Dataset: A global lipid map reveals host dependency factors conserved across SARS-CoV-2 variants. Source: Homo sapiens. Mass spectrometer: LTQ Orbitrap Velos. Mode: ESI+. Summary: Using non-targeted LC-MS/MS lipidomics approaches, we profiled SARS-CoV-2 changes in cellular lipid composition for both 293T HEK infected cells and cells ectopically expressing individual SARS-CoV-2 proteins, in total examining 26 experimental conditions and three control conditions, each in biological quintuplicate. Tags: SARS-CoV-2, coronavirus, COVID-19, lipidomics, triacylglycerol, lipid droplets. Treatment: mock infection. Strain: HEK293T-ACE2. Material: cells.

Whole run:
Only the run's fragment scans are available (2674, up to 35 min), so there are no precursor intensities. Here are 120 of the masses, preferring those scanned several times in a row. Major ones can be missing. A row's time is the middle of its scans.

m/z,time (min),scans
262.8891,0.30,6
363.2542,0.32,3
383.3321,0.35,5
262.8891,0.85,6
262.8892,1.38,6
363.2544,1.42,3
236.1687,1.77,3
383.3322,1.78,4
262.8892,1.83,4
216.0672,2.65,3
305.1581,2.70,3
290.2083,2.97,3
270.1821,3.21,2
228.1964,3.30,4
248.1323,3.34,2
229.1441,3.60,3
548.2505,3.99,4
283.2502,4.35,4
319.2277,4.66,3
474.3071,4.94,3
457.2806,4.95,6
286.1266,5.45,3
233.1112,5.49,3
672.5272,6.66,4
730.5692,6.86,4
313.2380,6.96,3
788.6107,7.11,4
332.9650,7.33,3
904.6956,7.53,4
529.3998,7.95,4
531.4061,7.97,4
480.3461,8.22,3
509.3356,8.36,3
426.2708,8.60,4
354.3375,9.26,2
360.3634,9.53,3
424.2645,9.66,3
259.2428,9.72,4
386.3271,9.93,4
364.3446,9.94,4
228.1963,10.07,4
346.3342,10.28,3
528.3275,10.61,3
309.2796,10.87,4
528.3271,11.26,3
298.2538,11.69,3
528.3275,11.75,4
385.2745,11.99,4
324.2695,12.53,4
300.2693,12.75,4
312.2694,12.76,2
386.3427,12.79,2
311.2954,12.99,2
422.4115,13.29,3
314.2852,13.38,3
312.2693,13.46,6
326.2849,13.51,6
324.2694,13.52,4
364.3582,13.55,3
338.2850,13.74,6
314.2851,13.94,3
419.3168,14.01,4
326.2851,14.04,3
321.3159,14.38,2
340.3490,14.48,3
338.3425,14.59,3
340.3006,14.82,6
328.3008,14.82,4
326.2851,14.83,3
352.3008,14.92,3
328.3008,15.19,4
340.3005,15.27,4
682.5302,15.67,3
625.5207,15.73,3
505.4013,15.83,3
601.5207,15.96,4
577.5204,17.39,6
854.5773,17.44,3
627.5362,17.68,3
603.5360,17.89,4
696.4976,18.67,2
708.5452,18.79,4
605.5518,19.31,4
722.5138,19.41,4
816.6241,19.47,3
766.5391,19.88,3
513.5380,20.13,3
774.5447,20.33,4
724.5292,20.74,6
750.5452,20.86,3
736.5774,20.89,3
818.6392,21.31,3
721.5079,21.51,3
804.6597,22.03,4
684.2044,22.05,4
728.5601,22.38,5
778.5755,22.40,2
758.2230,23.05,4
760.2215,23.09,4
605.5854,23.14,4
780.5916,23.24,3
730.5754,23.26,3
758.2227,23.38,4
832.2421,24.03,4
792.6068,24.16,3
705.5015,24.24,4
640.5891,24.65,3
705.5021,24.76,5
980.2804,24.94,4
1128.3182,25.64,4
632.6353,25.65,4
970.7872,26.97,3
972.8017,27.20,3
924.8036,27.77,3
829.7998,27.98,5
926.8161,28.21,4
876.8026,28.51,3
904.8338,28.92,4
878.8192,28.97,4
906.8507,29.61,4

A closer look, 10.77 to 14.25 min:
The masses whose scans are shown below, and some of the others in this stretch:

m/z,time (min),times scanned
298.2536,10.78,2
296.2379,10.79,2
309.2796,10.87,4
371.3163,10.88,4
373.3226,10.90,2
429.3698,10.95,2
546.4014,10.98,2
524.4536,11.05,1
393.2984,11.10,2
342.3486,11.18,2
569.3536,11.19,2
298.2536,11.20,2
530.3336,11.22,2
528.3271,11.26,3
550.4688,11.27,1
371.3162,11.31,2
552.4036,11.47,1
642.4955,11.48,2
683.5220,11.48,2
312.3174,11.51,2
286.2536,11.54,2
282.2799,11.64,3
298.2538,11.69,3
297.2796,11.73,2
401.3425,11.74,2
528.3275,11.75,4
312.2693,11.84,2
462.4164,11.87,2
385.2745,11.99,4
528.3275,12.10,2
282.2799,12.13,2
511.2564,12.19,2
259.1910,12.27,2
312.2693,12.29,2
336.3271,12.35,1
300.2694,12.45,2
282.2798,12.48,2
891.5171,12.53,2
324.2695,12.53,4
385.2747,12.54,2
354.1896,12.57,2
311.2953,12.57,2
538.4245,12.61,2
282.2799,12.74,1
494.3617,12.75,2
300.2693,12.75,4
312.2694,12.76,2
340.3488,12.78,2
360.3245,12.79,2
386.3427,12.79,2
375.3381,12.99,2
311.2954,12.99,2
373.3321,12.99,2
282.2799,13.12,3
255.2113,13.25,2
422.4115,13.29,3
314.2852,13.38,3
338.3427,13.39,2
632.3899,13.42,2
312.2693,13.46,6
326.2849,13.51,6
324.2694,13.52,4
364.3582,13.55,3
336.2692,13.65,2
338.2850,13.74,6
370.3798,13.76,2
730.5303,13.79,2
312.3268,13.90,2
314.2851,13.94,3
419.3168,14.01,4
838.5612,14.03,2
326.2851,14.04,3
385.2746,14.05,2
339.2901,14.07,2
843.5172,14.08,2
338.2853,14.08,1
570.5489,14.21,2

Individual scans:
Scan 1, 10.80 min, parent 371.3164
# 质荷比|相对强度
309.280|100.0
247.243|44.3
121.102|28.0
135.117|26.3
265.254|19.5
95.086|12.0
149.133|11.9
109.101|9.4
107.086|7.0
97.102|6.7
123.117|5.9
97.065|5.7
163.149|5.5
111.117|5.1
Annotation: C22H43O4+; most likely C22H42O4 as [M+H]+. No structure assigned. Confidence 1.00. Class: Fatty Acyls.
Ranked candidates for C22H42O4 [M+H]+:
  2-(2-hydroxyethoxy)ethyl (Z)-octadec-9-enoate, CCCCCCCCC=CCCCCCCCC(=O)OCCOCCO: 0.48
  something else: 0.52
Assigned peaks:
  309.280: C20H37O2+
  265.254: C18H33O+
  163.149: C12H19+
  149.133: C11H17+
  135.117: C10H15+
  123.117: C9H15+
  121.102: C9H13+
  111.117: C8H15+
  109.101: C8H13+
  107.086: C8H11+
  97.102: C7H13+
  97.065: C6H9O+
  95.086: C7H11+

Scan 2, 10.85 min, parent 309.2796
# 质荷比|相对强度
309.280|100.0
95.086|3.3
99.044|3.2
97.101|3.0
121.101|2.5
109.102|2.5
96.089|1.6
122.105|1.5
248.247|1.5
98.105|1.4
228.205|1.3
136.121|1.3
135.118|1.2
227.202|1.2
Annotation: Ion formula C20H37O2+; adduct and structure open. Confidence 0.99.
Assigned peaks:
  309.280: C20H37O2+ (precursor)
  227.202: C14H27O2+
  135.118: C10H15+
  121.101: C9H13+
  109.102: C8H13+
  99.044: C5H7O2+
  97.101: C7H13+
  95.086: C7H11+

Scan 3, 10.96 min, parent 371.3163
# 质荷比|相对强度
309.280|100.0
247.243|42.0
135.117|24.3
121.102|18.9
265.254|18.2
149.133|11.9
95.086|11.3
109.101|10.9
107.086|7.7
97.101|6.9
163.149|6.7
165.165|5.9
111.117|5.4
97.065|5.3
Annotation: C22H43O4+; most likely C22H42O4 as [M+H]+. No structure assigned. Confidence 1.00. Class: Fatty Acyls.
Ranked candidates for C22H42O4 [M+H]+:
  2-(2-hydroxyethoxy)ethyl (Z)-octadec-9-enoate, CCCCCCCCC=CCCCCCCCC(=O)OCCOCCO: 0.48
  something else: 0.52
Assigned peaks:
  309.280: C20H37O2+
  265.254: C18H33O+
  165.165: C12H21+
  163.149: C12H19+
  149.133: C11H17+
  135.117: C10H15+
  121.102: C9H13+
  111.117: C8H15+
  109.101: C8H13+
  107.086: C8H11+
  97.101: C7H13+
  97.065: C6H9O+
  95.086: C7H11+

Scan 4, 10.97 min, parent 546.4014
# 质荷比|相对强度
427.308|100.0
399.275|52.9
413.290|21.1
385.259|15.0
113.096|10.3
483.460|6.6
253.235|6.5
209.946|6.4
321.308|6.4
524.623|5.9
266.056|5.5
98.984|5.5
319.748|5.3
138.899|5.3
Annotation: C29H56NO8+; most likely C29H52O8 as [M+NH4]+. No structure assigned. Confidence 0.93.
Ranked candidates for C29H52O8 [M+NH4]+:
  CCCCCCC(=O)OCC(COC(=O)CCCC)(COC(=O)CCCC)COC(=O)CCCCCC: 0.49
  CCCCCCC(=O)OCC(COC(=O)CCCC)(COC(=O)CCCCC)COC(=O)CCCCC (in silico): 0.04
  something else: 0.47
Assigned peaks:
  427.308: C24H43O6+
  413.290: C23H41O6+
  399.275: C22H39O6+
  385.259: C21H37O6+
  113.096: C7H13O+

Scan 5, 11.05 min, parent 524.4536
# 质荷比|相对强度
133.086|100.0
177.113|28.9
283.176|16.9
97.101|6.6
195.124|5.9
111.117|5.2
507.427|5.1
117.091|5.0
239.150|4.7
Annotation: C28H62NO7+; most likely C28H58O7 as [M+NH4]+. No structure assigned. Confidence 0.98. Class: Organooxygen compounds.
Ranked candidates for C28H58O7 [M+NH4]+:
  CCCCCCCCCCCCCCCCOCCOCCOCCOCCOCCOCCO: 0.47
  something else: 0.53
Assigned peaks:
  507.427: C28H59O7+
  283.176: C12H27O7+
  239.150: C10H23O6+
  195.124: C8H19O5+
  117.091: C6H13O2+
  111.117: C8H15+
  97.101: C7H13+

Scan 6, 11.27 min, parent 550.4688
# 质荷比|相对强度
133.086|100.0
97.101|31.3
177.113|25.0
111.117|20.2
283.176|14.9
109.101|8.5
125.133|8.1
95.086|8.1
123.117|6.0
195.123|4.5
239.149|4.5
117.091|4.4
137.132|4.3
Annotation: C30H64NO7+; most likely C30H60O7 as [M+NH4]+. No structure assigned. Confidence 0.98. Class: Organooxygen compounds.
Ranked candidates for C30H60O7 [M+NH4]+:
  CCCCCCCCC=CCCCCCCCCOCCOCCOCCOCCOCCOCCO: 0.48
  something else: 0.52
Assigned peaks:
  283.176: C12H27O7+
  239.149: C10H23O6+
  195.123: C8H19O5+
  137.132: C10H17+
  125.133: C9H17+
  123.117: C9H15+
  117.091: C6H13O2+
  111.117: C8H15+
  109.101: C8H13+
  97.101: C7H13+
  95.086: C7H11+

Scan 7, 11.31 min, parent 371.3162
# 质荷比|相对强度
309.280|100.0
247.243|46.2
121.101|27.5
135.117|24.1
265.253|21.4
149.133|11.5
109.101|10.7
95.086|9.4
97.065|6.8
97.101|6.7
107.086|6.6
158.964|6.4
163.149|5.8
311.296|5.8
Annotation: C22H43O4+; most likely C22H42O4 as [M+H]+. No structure assigned. Confidence 1.00. Class: Fatty Acyls.
Ranked candidates for C22H42O4 [M+H]+:
  2-(2-hydroxyethoxy)ethyl (Z)-octadec-9-enoate, CCCCCCCCC=CCCCCCCCC(=O)OCCOCCO: 0.48
  something else: 0.52
Assigned peaks:
  311.296: C20H39O2+
  309.280: C20H37O2+
  265.253: C18H33O+
  163.149: C12H19+
  149.133: C11H17+
  135.117: C10H15+
  121.101: C9H13+
  109.101: C8H13+
  107.086: C8H11+
  97.101: C7H13+
  97.065: C6H9O+
  95.086: C7H11+

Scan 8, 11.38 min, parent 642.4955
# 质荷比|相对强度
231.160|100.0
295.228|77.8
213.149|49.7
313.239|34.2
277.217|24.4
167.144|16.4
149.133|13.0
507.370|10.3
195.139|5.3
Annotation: C36H68NO8+; most likely C36H64O8 as [M+NH4]+. No structure assigned. Confidence 0.93.
Assigned peaks:
  313.239: C18H33O4+
  295.228: C18H31O3+
  277.217: C18H29O2+
  231.160: C12H23O4+
  213.149: C12H21O3+
  195.139: C12H19O2+
  167.144: C11H19O+
  149.133: C11H17+

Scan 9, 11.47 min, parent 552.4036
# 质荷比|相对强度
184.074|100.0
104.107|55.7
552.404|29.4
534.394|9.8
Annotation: Fragments are those of a lysophosphatidylcholine. Mass fits LPC 20:0, C28H58NO7P, as [M+H]+. The spectrum gives chain length, not branching or attachment site.
Assigned peaks:
  552.404: C28H59NO7P+ (precursor)
  534.394: C28H57NO6P+
  184.074: C5H15NO4P+
  104.107: C5H14NO+

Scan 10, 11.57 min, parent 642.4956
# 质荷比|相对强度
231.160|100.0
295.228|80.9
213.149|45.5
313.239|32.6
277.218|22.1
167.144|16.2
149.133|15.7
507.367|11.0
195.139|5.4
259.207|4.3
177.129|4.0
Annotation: C36H68NO8+; most likely C36H64O8 as [M+NH4]+. No structure assigned. Confidence 0.93.
Assigned peaks:
  313.239: C18H33O4+
  295.228: C18H31O3+
  277.218: C18H29O2+
  259.207: C18H27O+
  231.160: C12H23O4+
  213.149: C12H21O3+
  195.139: C12H19O2+
  177.129: C12H17O+
  167.144: C11H19O+
  149.133: C11H17+

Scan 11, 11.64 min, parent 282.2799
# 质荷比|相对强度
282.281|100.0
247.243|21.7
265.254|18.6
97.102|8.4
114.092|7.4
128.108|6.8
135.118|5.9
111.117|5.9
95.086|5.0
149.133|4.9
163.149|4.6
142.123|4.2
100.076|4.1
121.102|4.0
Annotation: [M+H]+ of FA 18:1 amide, C18H35NO; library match, given at the level the spectrum supports.
Assigned peaks:
  282.281: C18H36NO+ (precursor)
  265.254: C18H33O+
  247.243: C18H31+
  149.133: C11H17+
  142.123: C8H16NO+
  135.118: C10H15+
  128.108: C7H14NO+
  121.102: C9H13+
  114.092: C6H12NO+
  111.117: C8H15+
  100.076: C5H10NO+
  97.102: C7H13+
  95.086: C7H11+

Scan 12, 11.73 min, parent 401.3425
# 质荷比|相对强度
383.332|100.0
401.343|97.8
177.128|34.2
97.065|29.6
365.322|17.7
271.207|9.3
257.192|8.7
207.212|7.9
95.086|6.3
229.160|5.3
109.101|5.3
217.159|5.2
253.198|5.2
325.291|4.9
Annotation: [M+H]+ of C27H44O2. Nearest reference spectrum 7-alpha-hydroxy-4-cholesten-3-one, C1(=O)C=C2CC(O)C3C(CCC4(C)C(C(C)CCCC(C)C)CCC34)C2(C)CC1; the fit is partial, so an isomer is as likely. The spectrum does not separate it from 7alpha-Hydroxy-4-cholesten-3-one (CC(C)CCCC(C)C1CCC2C3C(O)C=C4CC(=O)CCC4(C)C3CCC12C). (Steroids and steroid derivatives).
Assigned peaks:
  401.343: C27H45O2+ (precursor)
  383.332: C27H43O+
  365.322: C27H41+
  271.207: C19H27O+
  257.192: C18H25O+
  229.160: C16H21O+
  217.159: C15H21O+
  207.212: C15H27+
  177.128: C12H17O+
  109.101: C8H13+
  97.065: C6H9O+
  95.086: C7H11+

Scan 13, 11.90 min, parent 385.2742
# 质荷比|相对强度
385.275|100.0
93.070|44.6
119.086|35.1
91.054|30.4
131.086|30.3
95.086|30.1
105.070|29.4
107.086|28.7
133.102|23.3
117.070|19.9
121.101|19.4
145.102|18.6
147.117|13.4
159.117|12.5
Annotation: Ion formula C25H37O3+; adduct and structure open. Confidence 1.00.
Assigned peaks:
  385.275: C25H37O3+ (precursor)
  159.117: C12H15+
  147.117: C11H15+
  145.102: C11H13+
  133.102: C10H13+
  131.086: C10H11+
  121.101: C9H13+
  119.086: C9H11+
  117.070: C9H9+
  107.086: C8H11+
  105.070: C8H9+
  95.086: C7H11+
  93.070: C7H9+
  91.054: C7H7+

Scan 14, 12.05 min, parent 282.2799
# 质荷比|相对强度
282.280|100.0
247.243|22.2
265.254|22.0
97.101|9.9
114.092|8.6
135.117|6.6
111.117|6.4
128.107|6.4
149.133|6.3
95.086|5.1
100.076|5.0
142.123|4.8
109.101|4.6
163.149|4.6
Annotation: Lipid FA 18:1 amide (C18H35NO, [M+H]+), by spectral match. Compound class: fatty acid amide.
Assigned peaks:
  282.280: C18H36NO+ (precursor)
  265.254: C18H33O+
  247.243: C18H31+
  149.133: C11H17+
  142.123: C8H16NO+
  135.117: C10H15+
  128.107: C7H14NO+
  114.092: C6H12NO+
  111.117: C8H15+
  109.101: C8H13+
  100.076: C5H10NO+
  97.101: C7H13+
  95.086: C7H11+

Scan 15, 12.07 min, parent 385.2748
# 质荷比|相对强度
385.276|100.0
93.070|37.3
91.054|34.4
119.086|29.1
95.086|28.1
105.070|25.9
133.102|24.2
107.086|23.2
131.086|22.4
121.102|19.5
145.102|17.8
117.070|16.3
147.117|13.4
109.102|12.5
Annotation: Ion formula C25H37O3+; adduct and structure open. Confidence 1.00.
Assigned peaks:
  385.276: C25H37O3+ (precursor)
  147.117: C11H15+
  145.102: C11H13+
  133.102: C10H13+
  131.086: C10H11+
  121.102: C9H13+
  119.086: C9H11+
  117.070: C9H9+
  109.102: C8H13+
  107.086: C8H11+
  105.070: C8H9+
  95.086: C7H11+
  93.070: C7H9+
  91.054: C7H7+

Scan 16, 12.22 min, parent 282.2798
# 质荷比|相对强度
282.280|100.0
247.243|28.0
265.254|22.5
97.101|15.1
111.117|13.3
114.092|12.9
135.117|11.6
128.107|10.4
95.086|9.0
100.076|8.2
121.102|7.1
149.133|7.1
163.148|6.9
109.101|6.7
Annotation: FA 18:1 amide, C18H35NO, [M+H]+ (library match). Class: fatty acid amide.
Assigned peaks:
  282.280: C18H36NO+ (precursor)
  265.254: C18H33O+
  247.243: C18H31+
  149.133: C11H17+
  135.117: C10H15+
  128.107: C7H14NO+
  121.102: C9H13+
  114.092: C6H12NO+
  111.117: C8H15+
  109.101: C8H13+
  100.076: C5H10NO+
  97.101: C7H13+
  95.086: C7H11+

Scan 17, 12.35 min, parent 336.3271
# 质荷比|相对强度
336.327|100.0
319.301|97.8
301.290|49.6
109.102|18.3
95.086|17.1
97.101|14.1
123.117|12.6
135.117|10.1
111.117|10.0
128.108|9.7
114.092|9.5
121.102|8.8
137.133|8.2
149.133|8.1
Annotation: Ion formula C22H42NO+; adduct and structure open. Confidence 0.99.
Assigned peaks:
  336.327: C22H42NO+ (precursor)
  319.301: C22H39O+
  301.290: C22H37+
  149.133: C11H17+
  137.133: C10H17+
  135.117: C10H15+
  128.108: C7H14NO+
  123.117: C9H15+
  121.102: C9H13+
  114.092: C6H12NO+
  111.117: C8H15+
  109.102: C8H13+
  97.101: C7H13+
  95.086: C7H11+

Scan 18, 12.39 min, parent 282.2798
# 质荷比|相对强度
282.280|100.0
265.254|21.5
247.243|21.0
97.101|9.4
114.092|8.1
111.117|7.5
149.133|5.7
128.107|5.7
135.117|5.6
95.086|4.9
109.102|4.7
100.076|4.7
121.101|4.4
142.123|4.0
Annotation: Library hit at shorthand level: FA 18:1 amide | C18H35NO | [M+H]+. (fatty acid amide).
Assigned peaks:
  282.280: C18H36NO+ (precursor)
  265.254: C18H33O+
  247.243: C18H31+
  149.133: C11H17+
  142.123: C8H16NO+
  135.117: C10H15+
  128.107: C7H14NO+
  121.101: C9H13+
  114.092: C6H12NO+
  111.117: C8H15+
  109.102: C8H13+
  100.076: C5H10NO+
  97.101: C7H13+
  95.086: C7H11+

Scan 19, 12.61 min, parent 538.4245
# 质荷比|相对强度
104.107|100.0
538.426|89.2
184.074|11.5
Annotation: Ion formula C28H61NO6P+; adduct and structure open. Confidence 1.00.
Assigned peaks:
  538.426: C28H61NO6P+ (precursor)
  184.074: C5H15NO4P+
  104.107: C5H14NO+

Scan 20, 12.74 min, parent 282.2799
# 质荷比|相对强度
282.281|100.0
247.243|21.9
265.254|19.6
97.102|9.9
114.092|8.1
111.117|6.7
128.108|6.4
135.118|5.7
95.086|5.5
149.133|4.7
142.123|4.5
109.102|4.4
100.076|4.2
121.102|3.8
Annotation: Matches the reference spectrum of FA 18:1 amide: C18H35NO, ion [M+H]+. Double-bond position and branching are not determined.
Assigned peaks:
  282.281: C18H36NO+ (precursor)
  265.254: C18H33O+
  247.243: C18H31+
  149.133: C11H17+
  142.123: C8H16NO+
  135.118: C10H15+
  128.108: C7H14NO+
  121.102: C9H13+
  114.092: C6H12NO+
  111.117: C8H15+
  109.102: C8H13+
  100.076: C5H10NO+
  97.102: C7H13+
  95.086: C7H11+

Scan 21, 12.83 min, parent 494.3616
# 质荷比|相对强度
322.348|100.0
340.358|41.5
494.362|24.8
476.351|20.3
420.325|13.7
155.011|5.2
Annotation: Lipid LPE O-20:1 (C25H52NO6P, [M+H]+); chains and positions are not fixed. Confidence 0.91.
Assigned peaks:
  494.362: C25H53NO6P+ (precursor)
  476.351: C25H51NO5P+
  420.325: C22H47NO4P+
  340.358: C22H46NO+
  322.348: C22H44N+
  155.011: C3H8O5P+

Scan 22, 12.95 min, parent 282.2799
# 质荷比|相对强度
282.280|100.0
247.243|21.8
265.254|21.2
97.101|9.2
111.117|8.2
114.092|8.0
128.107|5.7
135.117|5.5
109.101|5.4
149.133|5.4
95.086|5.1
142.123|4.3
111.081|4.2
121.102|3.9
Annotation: Lipid FA 18:1 amide (C18H35NO, [M+H]+), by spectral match. The chain is known only by its carbons and double bonds.
Assigned peaks:
  282.280: C18H36NO+ (precursor)
  265.254: C18H33O+
  247.243: C18H31+
  149.133: C11H17+
  142.123: C8H16NO+
  135.117: C10H15+
  128.107: C7H14NO+
  121.102: C9H13+
  114.092: C6H12NO+
  111.117: C8H15+
  111.081: C7H11O+
  109.101: C8H13+
  97.101: C7H13+
  95.086: C7H11+

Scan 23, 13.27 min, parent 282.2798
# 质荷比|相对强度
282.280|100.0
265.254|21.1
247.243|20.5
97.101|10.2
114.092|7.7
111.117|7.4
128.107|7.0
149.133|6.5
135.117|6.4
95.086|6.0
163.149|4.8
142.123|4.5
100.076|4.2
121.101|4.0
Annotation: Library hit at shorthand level: FA 18:1 amide | C18H35NO | [M+H]+.
Assigned peaks:
  282.280: C18H36NO+ (precursor)
  265.254: C18H33O+
  247.243: C18H31+
  149.133: C11H17+
  142.123: C8H16NO+
  135.117: C10H15+
  128.107: C7H14NO+
  121.101: C9H13+
  114.092: C6H12NO+
  111.117: C8H15+
  100.076: C5H10NO+
  97.101: C7H13+
  95.086: C7H11+

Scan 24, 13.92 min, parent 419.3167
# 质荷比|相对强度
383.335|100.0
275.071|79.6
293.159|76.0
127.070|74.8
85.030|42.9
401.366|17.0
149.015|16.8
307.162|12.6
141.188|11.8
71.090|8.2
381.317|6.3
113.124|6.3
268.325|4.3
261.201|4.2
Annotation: Ion formula C26H43O4+; adduct and structure open. A better scan would help confirm this. Much of the strong signal is not assigned to this ion.

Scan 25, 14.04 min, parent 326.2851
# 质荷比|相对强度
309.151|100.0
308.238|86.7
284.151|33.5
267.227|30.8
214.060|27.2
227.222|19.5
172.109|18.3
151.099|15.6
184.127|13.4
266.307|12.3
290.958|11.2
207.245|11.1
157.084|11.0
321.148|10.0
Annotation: Best ion formula, uncertain: C23H36N+. A better scan would help confirm this. Much of the strong signal is not assigned to this ion.

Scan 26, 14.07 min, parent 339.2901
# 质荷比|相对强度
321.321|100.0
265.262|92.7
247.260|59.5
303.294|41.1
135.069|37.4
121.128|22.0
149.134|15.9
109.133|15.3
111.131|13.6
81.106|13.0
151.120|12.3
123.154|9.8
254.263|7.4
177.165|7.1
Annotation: Ion formula C21H39O3+; adduct and structure open. A better scan would help confirm this. Much of the strong signal is not assigned to this ion.

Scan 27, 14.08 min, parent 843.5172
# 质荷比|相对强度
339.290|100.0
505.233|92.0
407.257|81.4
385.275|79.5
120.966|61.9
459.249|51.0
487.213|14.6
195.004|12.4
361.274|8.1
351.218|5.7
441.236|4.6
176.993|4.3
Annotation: Best ion formula, uncertain: C46H77NaO10P+.
Assigned peaks:
  505.233: C25H39NaO7P+
  459.249: C21H41NaO7P+
  385.275: C25H37O3+
  351.218: C20H31O5+
  339.290: C21H39O3+
  195.004: C3H9NaO6P+
  176.993: C3H7NaO5P+

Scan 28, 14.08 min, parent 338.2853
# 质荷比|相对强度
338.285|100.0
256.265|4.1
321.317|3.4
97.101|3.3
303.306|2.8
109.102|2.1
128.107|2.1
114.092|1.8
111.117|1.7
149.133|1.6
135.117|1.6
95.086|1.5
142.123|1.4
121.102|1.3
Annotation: Low-mass fragments fit 149.133 C11H17+, 135.117 C10H15+, 128.107 C7H14NO+, 121.102 C9H13+, 114.092 C6H12NO+, 111.117 C8H15+, 109.102 C8H13+, 97.101 C7H13+, 95.086 C7H11+.

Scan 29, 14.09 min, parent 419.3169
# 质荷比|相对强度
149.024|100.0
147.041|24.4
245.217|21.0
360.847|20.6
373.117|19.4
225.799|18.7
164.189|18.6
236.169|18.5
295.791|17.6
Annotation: Best ion formula, uncertain: C26H43O4+.

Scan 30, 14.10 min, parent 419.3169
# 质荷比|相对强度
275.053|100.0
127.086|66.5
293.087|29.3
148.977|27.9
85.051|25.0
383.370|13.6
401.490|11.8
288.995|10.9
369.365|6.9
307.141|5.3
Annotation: Ion formula C26H43O4+; adduct and structure open. A better scan would help confirm this. Much of the strong signal is not assigned to this ion.

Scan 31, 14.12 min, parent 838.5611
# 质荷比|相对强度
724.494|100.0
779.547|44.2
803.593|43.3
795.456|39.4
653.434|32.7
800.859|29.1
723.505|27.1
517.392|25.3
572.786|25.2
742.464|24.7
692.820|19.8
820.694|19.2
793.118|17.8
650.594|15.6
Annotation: Best ion formula, uncertain: C46H81NO10P+.

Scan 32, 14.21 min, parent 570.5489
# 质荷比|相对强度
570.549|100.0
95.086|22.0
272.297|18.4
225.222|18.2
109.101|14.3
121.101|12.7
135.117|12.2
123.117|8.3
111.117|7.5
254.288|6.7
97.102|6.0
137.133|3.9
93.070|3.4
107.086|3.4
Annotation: Low-mass fragments fit 137.133 C10H17+, 135.117 C10H15+, 123.117 C9H15+, 121.101 C9H13+, 111.117 C8H15+, 109.101 C8H13+, 107.086 C8H11+, 97.102 C7H13+, 95.086 C7H11+, 93.070 C7H9+.

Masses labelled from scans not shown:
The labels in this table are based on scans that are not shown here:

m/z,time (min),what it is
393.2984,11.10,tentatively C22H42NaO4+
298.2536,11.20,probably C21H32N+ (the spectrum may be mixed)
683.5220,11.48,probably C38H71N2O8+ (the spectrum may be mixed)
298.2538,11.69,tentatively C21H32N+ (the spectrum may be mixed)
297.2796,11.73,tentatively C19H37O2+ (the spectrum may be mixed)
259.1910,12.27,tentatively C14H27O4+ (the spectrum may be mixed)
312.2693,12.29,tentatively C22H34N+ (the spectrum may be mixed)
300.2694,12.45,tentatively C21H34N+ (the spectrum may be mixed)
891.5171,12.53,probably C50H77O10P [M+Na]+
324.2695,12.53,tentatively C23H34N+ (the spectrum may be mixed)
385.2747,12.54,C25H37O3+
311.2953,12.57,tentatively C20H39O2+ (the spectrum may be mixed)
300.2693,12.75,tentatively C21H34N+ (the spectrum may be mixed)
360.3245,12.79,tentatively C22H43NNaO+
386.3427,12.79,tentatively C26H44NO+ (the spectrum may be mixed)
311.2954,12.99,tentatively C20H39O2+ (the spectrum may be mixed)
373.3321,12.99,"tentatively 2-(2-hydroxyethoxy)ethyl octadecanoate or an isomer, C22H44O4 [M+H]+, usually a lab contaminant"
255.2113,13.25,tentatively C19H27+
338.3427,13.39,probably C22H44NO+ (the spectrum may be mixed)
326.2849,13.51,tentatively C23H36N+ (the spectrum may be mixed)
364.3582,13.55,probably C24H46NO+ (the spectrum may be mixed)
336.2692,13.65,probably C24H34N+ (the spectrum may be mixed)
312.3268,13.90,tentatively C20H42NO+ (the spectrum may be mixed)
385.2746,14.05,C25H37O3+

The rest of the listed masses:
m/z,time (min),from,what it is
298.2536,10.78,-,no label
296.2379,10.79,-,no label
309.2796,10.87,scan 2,C20H37O2+
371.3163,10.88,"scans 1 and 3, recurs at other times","probably C22H42O4 [M+H]+ (perhaps background, or a peak's tail)"
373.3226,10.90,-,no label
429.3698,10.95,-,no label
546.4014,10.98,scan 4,probably C29H52O8 [M+NH4]+
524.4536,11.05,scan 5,probably C28H58O7 [M+NH4]+
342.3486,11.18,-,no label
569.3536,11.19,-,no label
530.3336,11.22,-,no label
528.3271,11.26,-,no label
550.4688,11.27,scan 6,probably C30H60O7 [M+NH4]+
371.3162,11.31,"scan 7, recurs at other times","probably C22H42O4 [M+H]+ (perhaps background, or a peak's tail)"
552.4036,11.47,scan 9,"LPC 20:0, C28H58NO7P [M+H]+"
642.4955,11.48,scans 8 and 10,probably C36H64O8 [M+NH4]+
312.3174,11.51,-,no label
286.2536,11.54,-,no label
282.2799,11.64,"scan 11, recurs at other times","putatively FA 18:1 amide, C18H35NO [M+H]+, usually a lab contaminant (perhaps background, or a peak's tail)"
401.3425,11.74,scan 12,"tentatively 7-alpha-hydroxy-4-cholesten-3-one or an isomer, C27H44O2 [M+H]+"
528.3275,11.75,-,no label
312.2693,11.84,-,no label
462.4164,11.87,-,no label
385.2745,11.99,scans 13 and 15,C25H37O3+
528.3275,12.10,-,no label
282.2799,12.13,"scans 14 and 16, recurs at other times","putatively FA 18:1 amide, C18H35NO [M+H]+, usually a lab contaminant (perhaps background, or a peak's tail)"
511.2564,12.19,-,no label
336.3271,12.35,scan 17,C22H42NO+
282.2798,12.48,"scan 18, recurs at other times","putatively FA 18:1 amide, C18H35NO [M+H]+, usually a lab contaminant (perhaps background, or a peak's tail)"
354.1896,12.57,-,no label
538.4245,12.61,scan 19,C28H61NO6P+
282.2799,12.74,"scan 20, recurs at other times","putatively FA 18:1 amide, C18H35NO [M+H]+, usually a lab contaminant (perhaps background, or a peak's tail)"
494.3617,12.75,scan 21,"LPE O-20:1, C25H52NO6P [M+H]+"
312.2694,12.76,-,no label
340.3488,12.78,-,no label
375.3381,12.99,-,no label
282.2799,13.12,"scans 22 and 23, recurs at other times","putatively FA 18:1 amide, C18H35NO [M+H]+, usually a lab contaminant (perhaps background, or a peak's tail)"
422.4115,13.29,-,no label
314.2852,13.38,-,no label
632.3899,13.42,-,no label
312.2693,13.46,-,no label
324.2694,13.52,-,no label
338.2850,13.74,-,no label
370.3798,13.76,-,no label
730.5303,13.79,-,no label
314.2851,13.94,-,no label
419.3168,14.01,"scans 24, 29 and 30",probably C26H43O4+ (the spectrum may be mixed)
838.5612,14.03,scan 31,tentatively C46H81NO10P+
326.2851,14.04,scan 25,tentatively C23H36N+ (the spectrum may be mixed)
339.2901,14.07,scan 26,probably C21H39O3+ (the spectrum may be mixed)
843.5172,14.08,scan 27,tentatively C46H77NaO10P+
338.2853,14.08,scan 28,no label
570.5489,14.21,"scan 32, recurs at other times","no label (perhaps background, or a peak's tail)"